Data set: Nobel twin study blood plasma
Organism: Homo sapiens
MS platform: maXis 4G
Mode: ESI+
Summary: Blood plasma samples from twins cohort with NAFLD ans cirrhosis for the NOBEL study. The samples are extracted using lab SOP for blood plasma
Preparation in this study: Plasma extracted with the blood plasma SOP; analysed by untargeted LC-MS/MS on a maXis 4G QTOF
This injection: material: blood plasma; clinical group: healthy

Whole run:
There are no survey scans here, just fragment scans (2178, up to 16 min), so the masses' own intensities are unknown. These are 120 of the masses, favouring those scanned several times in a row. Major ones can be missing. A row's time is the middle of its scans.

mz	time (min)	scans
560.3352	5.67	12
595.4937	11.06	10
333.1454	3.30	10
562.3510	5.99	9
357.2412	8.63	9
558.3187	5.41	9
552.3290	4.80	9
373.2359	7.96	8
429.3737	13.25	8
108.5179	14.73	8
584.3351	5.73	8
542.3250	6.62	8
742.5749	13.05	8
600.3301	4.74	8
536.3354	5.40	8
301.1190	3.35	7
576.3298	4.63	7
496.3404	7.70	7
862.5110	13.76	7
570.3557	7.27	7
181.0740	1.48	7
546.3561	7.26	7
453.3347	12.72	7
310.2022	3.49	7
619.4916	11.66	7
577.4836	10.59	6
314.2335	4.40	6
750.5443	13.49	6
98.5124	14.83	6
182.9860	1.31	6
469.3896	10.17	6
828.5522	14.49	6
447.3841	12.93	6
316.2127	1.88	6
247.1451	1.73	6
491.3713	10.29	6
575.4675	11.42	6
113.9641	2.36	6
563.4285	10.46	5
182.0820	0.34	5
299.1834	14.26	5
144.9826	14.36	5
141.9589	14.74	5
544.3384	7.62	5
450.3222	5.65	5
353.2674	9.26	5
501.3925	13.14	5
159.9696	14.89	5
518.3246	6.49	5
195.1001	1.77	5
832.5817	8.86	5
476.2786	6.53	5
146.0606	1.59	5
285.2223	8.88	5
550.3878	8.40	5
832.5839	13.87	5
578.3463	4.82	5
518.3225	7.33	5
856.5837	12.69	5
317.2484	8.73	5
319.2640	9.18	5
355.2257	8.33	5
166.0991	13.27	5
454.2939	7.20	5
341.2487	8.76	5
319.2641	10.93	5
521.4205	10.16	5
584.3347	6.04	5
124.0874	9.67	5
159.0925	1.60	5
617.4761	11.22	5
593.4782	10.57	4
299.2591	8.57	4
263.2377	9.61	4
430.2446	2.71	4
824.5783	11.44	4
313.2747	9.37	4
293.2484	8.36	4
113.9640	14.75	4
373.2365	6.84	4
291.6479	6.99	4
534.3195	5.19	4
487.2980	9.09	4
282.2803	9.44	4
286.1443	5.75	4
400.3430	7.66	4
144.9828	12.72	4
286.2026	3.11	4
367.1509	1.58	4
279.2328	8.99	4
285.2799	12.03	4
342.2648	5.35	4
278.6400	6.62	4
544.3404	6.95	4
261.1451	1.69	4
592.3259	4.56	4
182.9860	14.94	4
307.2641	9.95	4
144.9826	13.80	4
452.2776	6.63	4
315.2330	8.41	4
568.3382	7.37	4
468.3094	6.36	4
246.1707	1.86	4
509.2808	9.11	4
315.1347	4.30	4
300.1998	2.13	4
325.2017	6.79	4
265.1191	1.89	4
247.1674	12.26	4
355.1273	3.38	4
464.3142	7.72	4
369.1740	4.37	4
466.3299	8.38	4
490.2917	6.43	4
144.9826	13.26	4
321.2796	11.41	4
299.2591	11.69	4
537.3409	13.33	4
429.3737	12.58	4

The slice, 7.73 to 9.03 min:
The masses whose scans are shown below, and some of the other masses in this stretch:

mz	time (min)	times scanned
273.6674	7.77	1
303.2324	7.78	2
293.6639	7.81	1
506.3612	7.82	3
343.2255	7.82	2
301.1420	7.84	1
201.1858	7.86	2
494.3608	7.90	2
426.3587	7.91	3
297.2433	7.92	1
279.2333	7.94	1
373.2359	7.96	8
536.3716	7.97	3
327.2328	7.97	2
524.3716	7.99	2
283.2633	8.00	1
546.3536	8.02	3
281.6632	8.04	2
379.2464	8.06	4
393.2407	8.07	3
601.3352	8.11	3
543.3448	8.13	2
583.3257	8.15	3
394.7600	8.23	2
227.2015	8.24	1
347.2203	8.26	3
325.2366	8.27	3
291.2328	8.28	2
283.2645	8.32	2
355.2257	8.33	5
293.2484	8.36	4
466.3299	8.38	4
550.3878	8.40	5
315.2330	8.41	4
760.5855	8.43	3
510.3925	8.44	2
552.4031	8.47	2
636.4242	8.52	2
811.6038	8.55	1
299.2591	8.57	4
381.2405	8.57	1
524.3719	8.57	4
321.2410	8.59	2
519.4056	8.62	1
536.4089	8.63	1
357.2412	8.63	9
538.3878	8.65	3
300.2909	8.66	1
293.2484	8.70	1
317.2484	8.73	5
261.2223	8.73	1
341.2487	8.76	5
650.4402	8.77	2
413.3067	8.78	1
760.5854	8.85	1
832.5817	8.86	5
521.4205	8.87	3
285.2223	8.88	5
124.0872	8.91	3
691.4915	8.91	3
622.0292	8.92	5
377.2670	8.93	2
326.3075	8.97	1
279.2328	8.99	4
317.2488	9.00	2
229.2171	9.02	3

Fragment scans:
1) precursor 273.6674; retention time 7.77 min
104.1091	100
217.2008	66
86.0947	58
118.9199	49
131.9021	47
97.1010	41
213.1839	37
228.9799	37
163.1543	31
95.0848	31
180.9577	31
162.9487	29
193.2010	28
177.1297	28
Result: Reads as inorganic or metal-containing ion. This scan alone may not settle the call.

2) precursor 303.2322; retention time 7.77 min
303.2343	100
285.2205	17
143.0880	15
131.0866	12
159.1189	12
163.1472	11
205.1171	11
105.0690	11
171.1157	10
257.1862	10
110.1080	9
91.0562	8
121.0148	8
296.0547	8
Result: The ion is C20H31O2+. This scan alone may not settle the call.

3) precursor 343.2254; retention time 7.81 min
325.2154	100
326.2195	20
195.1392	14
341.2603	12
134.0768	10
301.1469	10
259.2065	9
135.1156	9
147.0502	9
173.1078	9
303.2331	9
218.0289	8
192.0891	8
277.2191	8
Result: Best ion formula, uncertain: C20H32NaO3+.
Structure candidates for C20H32O3 [M+Na]+, most likely first: C=CC(C)(O)CCC1C(=C)CCC2C(C)(C(=O)O)CCCC12C, p=10%; something else, p=90%
Peaks: 325.2154: C20H30NaO2+; 303.2331: C20H31O2+; 277.2191: C18H29O2+; 259.2065: C18H27O+; 195.1392: C12H19O2+

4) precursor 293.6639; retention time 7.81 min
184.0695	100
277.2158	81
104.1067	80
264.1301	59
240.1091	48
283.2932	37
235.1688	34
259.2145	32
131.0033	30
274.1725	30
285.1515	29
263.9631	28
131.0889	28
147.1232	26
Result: No annotation.

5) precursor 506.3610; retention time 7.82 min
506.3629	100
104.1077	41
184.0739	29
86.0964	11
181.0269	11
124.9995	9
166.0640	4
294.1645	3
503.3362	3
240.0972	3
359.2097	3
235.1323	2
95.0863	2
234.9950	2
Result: Probably LPC O-18:2, C26H52NO6P, as [M+H]+.
Peaks: 506.3629: C26H53NO6P+ (precursor); 235.1323: C14H19O3+; 184.0739: C5H15NO4P+; 181.0269: C5H10O5P+; 166.0640: C5H13NO3P+; 124.9995: C2H6O4P+; 104.1077: C5H14NO+; 95.0863: C7H11+; 86.0964: C5H12N+

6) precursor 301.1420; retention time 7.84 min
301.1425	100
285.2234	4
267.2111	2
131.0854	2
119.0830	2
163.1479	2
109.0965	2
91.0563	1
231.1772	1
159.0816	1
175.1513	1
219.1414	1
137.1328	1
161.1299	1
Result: Best ion formula, uncertain: C16H22NaO4+.

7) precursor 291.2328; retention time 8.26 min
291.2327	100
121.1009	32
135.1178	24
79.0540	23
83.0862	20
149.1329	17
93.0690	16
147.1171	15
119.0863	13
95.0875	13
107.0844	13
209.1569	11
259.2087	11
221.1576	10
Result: The ion is C19H31O2+.
Peaks: 291.2327: C19H31O2+ (precursor); 149.1329: C11H17+; 147.1171: C11H15+; 135.1178: C10H15+; 121.1009: C9H13+; 119.0863: C9H11+; 93.0690: C7H9+; 83.0862: C6H11+; 79.0540: C6H7+

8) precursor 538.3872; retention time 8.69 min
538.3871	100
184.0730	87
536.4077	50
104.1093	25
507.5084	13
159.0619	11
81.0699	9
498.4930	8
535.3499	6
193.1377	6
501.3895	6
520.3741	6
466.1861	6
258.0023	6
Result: A weak lead: LPC 19:0, C27H56NO7P, [M+H]+.

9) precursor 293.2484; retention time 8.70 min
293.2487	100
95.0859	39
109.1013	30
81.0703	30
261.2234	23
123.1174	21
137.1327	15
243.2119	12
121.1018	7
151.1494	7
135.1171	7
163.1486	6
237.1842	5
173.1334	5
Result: A weak lead: FA 18:3 methyl ester, C19H32O2, [M+H]+.
Peaks: 293.2487: C19H33O2+ (precursor); 261.2234: C18H29O+; 243.2119: C18H27+; 237.1842: C15H25O2+; 163.1486: C12H19+; 151.1494: C11H19+; 137.1327: C10H17+; 135.1171: C10H15+; 123.1174: C9H15+; 121.1018: C9H13+; 109.1013: C8H13+; 95.0859: C7H11+; 81.0703: C6H9+

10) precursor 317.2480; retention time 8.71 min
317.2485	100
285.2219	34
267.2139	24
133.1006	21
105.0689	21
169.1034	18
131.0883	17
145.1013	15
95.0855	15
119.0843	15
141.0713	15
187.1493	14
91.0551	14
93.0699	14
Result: C21H33O2+; most likely C21H32O2 as [M+H]+. No structure assigned.

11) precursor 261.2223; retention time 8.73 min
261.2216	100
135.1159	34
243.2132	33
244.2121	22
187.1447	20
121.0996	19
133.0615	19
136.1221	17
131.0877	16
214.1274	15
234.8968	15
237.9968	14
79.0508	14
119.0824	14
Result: Best ion formula, uncertain: C18H29O+. Much of the strong signal is not assigned to this ion.

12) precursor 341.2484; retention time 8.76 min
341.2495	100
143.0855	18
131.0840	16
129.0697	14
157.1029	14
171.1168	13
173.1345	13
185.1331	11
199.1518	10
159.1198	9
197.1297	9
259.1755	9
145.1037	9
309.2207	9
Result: The ion is C23H33O2+.

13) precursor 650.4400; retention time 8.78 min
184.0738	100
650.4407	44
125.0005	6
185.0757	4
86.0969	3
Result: A weak lead: PC 25:1;O, C33H64NO9P, [M+H]+.
Peaks: 650.4407: C33H65NO9P+ (precursor); 184.0738: C5H15NO4P+; 125.0005: C2H6O4P+

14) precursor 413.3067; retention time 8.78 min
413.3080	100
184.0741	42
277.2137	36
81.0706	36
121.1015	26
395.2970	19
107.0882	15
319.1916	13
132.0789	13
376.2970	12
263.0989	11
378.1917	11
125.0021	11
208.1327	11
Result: Precursor loses H2O to 395.2970. Small ions: 121.1015 C9H13+, 81.0706 C6H9+.

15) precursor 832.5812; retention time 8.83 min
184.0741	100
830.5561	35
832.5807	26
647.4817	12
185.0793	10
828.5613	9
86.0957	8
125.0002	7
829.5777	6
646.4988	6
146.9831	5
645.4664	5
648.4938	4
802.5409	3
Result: C48H83NO8P+; most likely C48H82NO8P as [M+H]+. No structure assigned. Likely class: Glycerophospholipids.
Peaks: 832.5807: C48H83NO8P+ (precursor); 647.4817: C39H68O5P+; 646.4988: C39H69NO4P+; 645.4664: C39H66O5P+; 184.0741: C5H15NO4P+; 125.0002: C2H6O4P+; 86.0957: C5H12N+

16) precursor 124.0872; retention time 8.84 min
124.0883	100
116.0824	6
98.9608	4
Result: The ion is C6H10N3+. This scan alone may not settle the call.

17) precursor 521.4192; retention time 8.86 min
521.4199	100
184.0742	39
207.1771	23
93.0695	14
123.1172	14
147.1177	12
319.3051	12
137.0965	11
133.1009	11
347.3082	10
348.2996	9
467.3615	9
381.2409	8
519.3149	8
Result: Small ions: 147.1177 C11H15+, 123.1172 C9H15+.

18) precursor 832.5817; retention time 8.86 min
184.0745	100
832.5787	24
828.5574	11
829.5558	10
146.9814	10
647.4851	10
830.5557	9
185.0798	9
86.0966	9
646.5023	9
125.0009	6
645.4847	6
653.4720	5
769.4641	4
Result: C48H83NO8P+; most likely C48H82NO8P as [M+H]+. No structure assigned.
Peaks: 832.5787: C48H83NO8P+ (precursor); 653.4720: C41H66O4P+; 645.4847: C36H70O7P+; 184.0745: C5H15NO4P+; 125.0009: C2H6O4P+; 86.0966: C5H12N+

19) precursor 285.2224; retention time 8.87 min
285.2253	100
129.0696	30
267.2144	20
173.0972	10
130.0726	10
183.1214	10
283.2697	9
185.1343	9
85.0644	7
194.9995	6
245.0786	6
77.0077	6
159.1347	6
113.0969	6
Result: Unassigned.

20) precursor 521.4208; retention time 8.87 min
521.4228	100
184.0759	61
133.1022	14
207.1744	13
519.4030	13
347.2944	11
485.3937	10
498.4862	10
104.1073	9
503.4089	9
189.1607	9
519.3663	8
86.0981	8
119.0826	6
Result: Precursor loses H2O to 503.4089. Small ions: 133.1022 C10H13+, 104.1073 C5H14NO+. Possible markers: 104.1073 (choline).

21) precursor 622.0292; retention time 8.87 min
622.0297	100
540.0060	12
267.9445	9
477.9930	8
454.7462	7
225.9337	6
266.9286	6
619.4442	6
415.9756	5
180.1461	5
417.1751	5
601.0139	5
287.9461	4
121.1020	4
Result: Small ions: 121.1020 C9H13+.

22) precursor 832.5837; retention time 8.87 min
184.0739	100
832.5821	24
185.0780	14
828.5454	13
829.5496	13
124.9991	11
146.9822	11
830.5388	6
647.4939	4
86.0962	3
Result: Probably PC 40:7, C48H82NO8P, as [M+H]+.
Peaks: 832.5821: C48H83NO8P+ (precursor); 184.0739: C5H15NO4P+; 124.9991: C2H6O4P+

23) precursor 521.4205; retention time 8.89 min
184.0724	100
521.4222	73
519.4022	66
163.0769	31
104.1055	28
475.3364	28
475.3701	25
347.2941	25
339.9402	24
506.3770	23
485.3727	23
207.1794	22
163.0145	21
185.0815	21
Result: Unassigned.

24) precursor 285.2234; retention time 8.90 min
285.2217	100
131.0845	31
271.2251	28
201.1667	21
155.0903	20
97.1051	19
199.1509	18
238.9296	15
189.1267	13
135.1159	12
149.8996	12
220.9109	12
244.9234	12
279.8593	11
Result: Best ion formula, uncertain: C20H29O+. This scan alone may not settle the call.

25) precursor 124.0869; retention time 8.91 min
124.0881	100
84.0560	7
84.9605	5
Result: C6H10N3+; most likely C6H9N3 as [M+H]+. No structure assigned. This scan alone may not settle the call.
Peaks: 124.0881: C6H10N3+ (precursor); 84.0560: C3H6N3+

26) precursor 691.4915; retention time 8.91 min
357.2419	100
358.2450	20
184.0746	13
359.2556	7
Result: Best ion formula, uncertain: C42H68NaO6+.
Peaks: 359.2556: C21H36NaO3+

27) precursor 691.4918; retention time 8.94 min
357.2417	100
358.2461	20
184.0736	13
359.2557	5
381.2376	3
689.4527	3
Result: Best ion formula, uncertain: C42H68NaO6+.
Peaks: 359.2557: C21H36NaO3+

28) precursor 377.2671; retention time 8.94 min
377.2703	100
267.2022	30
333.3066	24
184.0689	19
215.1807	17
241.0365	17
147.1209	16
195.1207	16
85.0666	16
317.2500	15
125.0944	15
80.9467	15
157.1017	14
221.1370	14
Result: The ion is C21H38NaO4+. This ion alone may not settle the call. Much of the strong signal is not assigned to this ion.

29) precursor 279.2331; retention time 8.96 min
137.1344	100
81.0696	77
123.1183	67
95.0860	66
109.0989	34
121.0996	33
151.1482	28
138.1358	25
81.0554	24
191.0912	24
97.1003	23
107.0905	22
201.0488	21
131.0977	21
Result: Small ions: 151.1482 C11H19+, 123.1183 C9H15+, 97.1003 C7H13+, 95.0860 C7H11+, 81.0696 C6H9+.

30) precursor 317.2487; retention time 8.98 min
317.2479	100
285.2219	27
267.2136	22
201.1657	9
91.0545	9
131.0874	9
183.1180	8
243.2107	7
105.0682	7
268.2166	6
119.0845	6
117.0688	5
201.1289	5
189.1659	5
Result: C21H33O2+; most likely C21H32O2 as [M+H]+. No structure assigned.
Peaks: 317.2479: C21H33O2+ (precursor); 285.2219: C20H29O+; 243.2107: C18H27+; 201.1657: C15H21+; 201.1289: C14H17O+; 91.0545: C7H7+

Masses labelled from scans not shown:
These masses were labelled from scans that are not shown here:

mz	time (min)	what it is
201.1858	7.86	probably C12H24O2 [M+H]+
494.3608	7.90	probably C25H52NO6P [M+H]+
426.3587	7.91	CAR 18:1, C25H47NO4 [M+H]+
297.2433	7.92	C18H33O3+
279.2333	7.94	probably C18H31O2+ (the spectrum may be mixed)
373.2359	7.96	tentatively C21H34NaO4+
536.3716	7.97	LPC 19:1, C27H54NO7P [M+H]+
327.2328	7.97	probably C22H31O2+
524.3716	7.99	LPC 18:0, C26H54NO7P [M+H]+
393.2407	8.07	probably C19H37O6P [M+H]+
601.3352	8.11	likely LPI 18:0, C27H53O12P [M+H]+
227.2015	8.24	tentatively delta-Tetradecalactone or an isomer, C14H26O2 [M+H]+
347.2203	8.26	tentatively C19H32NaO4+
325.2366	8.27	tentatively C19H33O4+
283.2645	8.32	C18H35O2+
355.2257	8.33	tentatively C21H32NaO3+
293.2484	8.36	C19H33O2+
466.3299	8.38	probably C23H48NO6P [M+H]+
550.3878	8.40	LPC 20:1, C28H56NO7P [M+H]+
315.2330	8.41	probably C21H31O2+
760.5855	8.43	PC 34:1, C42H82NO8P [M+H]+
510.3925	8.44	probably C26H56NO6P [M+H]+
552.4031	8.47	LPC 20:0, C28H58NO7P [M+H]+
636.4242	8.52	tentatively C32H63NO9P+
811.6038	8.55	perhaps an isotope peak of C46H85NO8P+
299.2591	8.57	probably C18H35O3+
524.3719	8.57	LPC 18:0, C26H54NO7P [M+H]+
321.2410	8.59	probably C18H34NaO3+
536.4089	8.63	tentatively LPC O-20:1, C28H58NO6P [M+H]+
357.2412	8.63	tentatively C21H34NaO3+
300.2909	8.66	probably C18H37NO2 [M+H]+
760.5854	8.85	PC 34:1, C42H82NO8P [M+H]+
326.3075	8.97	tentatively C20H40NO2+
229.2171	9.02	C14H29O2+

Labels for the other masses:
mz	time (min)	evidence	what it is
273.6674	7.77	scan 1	probably an inorganic or metal-containing ion
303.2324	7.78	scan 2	probably C20H31O2+
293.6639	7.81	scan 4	no label
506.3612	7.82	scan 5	likely LPC O-18:2, C26H52NO6P [M+H]+
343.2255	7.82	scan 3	tentatively C20H32NaO3+
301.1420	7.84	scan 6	tentatively C16H22NaO4+
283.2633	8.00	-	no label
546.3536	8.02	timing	probably [M+Na]+ of the molecule that gives 524.3716 (LPC 18:0)
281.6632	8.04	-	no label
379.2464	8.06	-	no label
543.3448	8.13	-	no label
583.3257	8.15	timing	probably [M+H-H2O]+ of the molecule that gives 601.3352 (likely LPI 18:0)
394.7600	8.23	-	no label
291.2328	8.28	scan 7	C19H31O2+
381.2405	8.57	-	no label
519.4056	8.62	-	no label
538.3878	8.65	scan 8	tentatively LPC 19:0, C27H56NO7P [M+H]+, often an added standard
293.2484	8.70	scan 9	tentatively FA 18:3 methyl ester, C19H32O2 [M+H]+
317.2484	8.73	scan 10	probably C21H32O2 [M+H]+
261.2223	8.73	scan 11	tentatively C18H29O+ (the spectrum may be mixed)
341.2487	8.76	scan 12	probably C23H33O2+
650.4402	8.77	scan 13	tentatively PC 25:1;O, C33H64NO9P [M+H]+
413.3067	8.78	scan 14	no label
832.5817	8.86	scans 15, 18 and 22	likely PC 40:7, C48H82NO8P [M+H]+
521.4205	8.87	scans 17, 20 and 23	no label
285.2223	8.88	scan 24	tentatively C20H29O+
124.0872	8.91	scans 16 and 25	probably C6H9N3 [M+H]+
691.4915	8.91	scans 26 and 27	tentatively C42H68NaO6+
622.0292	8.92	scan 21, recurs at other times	no label (perhaps background, or a peak's tail)
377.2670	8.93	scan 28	probably C21H38NaO4+ (the spectrum may be mixed)
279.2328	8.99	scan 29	no label
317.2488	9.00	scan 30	probably C21H32O2 [M+H]+

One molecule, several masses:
- At 7.99 min, 2 masses probably come from one molecule, LPC 18:0 (C26H54NO7P): 524.3716 [M+H]+ and 546.3536 [M+Na]+.
- At 8.11 min, 2 masses probably come from one molecule, likely LPI 18:0 (C27H53O12P): 601.3352 [M+H]+ and 583.3257 [M+H-H2O]+.